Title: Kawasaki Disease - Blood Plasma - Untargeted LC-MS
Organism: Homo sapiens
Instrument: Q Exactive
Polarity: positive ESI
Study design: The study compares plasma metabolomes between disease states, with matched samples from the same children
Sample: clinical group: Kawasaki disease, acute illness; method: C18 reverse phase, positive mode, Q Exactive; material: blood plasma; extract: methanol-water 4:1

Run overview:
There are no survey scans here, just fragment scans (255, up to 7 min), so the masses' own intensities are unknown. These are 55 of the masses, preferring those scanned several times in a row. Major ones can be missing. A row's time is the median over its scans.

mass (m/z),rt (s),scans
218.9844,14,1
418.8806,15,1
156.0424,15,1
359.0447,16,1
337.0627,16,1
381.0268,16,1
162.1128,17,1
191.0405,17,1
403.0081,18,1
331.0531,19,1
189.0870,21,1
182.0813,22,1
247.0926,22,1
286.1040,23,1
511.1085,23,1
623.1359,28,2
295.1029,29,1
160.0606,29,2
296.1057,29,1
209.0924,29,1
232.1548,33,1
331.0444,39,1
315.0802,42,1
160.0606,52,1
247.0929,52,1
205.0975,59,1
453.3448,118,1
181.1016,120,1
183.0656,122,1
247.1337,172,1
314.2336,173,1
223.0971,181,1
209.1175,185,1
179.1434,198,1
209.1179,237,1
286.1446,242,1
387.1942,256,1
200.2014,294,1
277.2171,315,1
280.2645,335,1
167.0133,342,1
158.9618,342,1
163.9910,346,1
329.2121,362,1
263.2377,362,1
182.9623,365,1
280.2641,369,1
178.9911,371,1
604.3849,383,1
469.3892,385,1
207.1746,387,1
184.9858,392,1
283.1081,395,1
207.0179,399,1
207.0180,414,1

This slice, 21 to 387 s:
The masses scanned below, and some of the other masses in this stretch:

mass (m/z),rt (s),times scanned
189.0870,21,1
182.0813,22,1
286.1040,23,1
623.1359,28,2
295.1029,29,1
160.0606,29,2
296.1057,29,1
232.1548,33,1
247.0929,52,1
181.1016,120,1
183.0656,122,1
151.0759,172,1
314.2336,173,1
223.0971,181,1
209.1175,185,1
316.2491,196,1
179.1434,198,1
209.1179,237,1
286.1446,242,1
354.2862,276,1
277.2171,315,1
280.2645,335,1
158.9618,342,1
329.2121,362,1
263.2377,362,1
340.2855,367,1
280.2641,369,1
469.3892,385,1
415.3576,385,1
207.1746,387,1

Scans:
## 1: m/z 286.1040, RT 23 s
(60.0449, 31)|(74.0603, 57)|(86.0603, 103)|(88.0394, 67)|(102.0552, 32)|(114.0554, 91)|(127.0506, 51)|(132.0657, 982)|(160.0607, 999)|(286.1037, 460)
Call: Tentative composition C11H16N3O6+. Confidence 0.77. Likely class: Carboxylic acids and derivatives.
Ranked candidates for C11H15N3O6 [M+H]+:
  Cc1ncc(C(=O)O)n1CCN(CC(=O)O)CC(=O)O (in silico) 7%
  Cc1cn(CCN(CC(=O)O)CC(=O)O)c(=O)[nH]c1=O (in silico) 3%
  other 90%
Peak assignments:
  74.0603 C3H8NO+
  86.0603 C4H8NO+
  88.0394 C3H6NO2+
  114.0554 C5H8NO2+
  127.0506 C5H7N2O2+
  132.0657 C5H10NO3+
  160.0607 C6H10NO4+
  286.1037 precursor

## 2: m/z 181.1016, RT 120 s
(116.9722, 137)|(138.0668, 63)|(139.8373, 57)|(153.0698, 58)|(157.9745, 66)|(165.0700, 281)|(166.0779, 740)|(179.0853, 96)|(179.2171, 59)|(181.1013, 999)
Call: The ion is C14H13+. Confidence 1.00.
Peak assignments:
  153.0698 C12H9+ (C2H4 lost)
  165.0700 C13H9+ (CH4 lost)
  166.0779 C13H10+•
  181.1013 precursor

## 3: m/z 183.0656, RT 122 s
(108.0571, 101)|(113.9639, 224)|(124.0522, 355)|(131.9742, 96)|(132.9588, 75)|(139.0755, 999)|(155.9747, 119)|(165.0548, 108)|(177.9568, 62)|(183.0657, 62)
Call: Ion C9H11O4+, likely [M+H]+ of C9H10O4; structure open. Confidence 0.96.
Ranked candidates for C9H10O4 [M+H]+:
  Veratric acid, COc1ccc(C(=O)O)cc1OC 48%
  other 52%
Peak assignments:
  108.0571 C7H8O+•
  124.0522 C7H8O2+•
  139.0755 C8H11O2+ (CO2 lost)
  165.0548 C9H9O3+ (H2O lost)
  183.0657 precursor

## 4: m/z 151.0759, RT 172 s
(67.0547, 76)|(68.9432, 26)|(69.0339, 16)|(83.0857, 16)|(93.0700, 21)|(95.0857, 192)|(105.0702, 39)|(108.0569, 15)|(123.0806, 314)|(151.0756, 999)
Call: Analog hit: 4-Methylcatechol | Cc1ccc(O)c(O)c1 | [M+H]+ | delta +26.0157 | +C2H2. So [M+H]+ of C9H10O2. Most simply C2H2 more (two carbons and a double bond), position undetermined. The formula is firmer than the structure.
Peak assignments:
  67.0547 C5H7+ (C4H4O2 lost)
  69.0339 C4H5O+ (C5H6O lost)
  93.0700 C7H9+ (C2H2O2 lost)
  95.0857 C7H11+ (C2O2 lost)
  105.0702 C8H9+ (CH2O2 lost)
  123.0806 C8H11O+ (CO lost)
  151.0756 precursor

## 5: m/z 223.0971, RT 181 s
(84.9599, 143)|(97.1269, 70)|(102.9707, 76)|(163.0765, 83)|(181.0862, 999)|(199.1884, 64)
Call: The ion is C12H15O4+. Confidence 0.97.
Peak assignments:
  163.0765 C10H11O2+ (C2H4O2 lost)
  181.0862 C10H13O3+ (C2H2O lost)

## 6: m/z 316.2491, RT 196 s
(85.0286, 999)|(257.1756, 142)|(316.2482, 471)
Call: The ion is C17H34NO4+. Confidence 1.00.
Peak assignments:
  85.0286 C4H5O2+
  257.1756 C14H25O4+ (C3H9N lost)
  316.2482 precursor

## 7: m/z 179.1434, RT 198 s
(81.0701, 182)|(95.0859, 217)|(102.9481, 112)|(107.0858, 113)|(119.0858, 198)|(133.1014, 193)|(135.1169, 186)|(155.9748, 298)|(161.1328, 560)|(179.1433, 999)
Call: The ion is C12H19O+. Confidence 1.00.
Peak assignments:
  81.0701 C6H9+ (C6H10O lost)
  95.0859 C7H11+ (C5H8O lost)
  107.0858 C8H11+ (C4H8O lost)
  119.0858 C9H11+ (C3H8O lost)
  133.1014 C10H13+ (C2H6O lost)
  135.1169 C10H15+ (C2H4O lost)
  161.1328 C12H17+ (H2O lost)
  179.1433 precursor

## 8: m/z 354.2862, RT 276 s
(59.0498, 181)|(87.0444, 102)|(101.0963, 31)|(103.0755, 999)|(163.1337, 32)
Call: Ion C17H40NO6+, likely [M+NH4]+ of C17H36O6; structure open. Confidence 0.95. Likely class: Organooxygen compounds.
Ranked candidates for C17H36O6 [M+NH4]+:
  CCCCOCCOCCOCOCCOCCOCCCC 42%
  other 58%
Peak assignments:
  59.0498 C3H7O+
  87.0444 C4H7O2+
  103.0755 C5H11O2+

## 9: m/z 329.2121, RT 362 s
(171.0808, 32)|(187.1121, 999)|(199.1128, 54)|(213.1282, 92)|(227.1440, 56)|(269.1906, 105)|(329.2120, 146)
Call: The ion is C21H29O3+. Confidence 1.00. Likely class: Prenol lipids.
Peak assignments:
  187.1121 C13H15O+
  199.1128 C14H15O+
  213.1282 C15H17O+
  227.1440 C16H19O+
  269.1906 C19H25O+ (C2H4O2 lost)
  329.2120 precursor

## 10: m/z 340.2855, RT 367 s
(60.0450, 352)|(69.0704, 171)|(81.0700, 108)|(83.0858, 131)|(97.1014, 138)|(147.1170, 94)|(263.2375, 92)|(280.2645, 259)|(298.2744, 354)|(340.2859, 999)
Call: The ion is C20H38NO3+. Confidence 1.00.
Peak assignments:
  60.0450 C2H6NO+
  69.0704 C5H9+
  81.0700 C6H9+
  83.0858 C6H11+
  97.1014 C7H13+
  147.1170 C11H15+
  263.2375 C18H31O+ (C2H7NO2 lost)
  280.2645 C18H34NO+ (C2H4O2 lost)
  298.2744 C18H36NO2+ (C2H2O lost)
  340.2859 precursor

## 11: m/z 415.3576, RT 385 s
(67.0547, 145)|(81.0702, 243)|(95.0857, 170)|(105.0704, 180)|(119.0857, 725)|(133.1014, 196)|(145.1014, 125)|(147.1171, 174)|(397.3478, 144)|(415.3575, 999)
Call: The ion is C28H47O2+. Confidence 0.95.
Peak assignments:
  67.0547 C5H7+
  81.0702 C6H9+
  95.0857 C7H11+
  105.0704 C8H9+
  119.0857 C9H11+
  133.1014 C10H13+
  145.1014 C11H13+
  147.1171 C11H15+
  397.3478 C28H45O+ (H2O lost)
  415.3575 precursor

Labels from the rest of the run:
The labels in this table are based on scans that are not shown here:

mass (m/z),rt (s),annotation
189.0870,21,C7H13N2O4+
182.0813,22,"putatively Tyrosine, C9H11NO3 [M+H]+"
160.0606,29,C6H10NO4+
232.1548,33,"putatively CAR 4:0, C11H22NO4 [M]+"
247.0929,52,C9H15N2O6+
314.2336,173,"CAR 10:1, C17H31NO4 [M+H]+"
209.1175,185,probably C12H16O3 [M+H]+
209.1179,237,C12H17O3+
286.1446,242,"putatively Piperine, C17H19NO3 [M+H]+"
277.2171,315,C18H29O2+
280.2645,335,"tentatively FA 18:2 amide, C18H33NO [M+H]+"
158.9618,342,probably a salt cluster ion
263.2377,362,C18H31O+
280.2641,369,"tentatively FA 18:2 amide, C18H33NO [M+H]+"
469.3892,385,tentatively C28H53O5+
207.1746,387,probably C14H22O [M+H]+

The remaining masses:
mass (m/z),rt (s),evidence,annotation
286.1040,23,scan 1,tentatively C11H16N3O6+
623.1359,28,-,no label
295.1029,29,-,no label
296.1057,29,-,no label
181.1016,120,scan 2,C14H13+
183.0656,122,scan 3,probably C9H10O4 [M+H]+
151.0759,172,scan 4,probably C9H10O2 [M+H]+
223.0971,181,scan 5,C12H15O4+
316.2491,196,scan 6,C17H34NO4+
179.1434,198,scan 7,C12H19O+
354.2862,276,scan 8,probably C17H36O6 [M+NH4]+
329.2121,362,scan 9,C21H29O3+
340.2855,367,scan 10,C20H38NO3+
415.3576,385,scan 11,C28H47O2+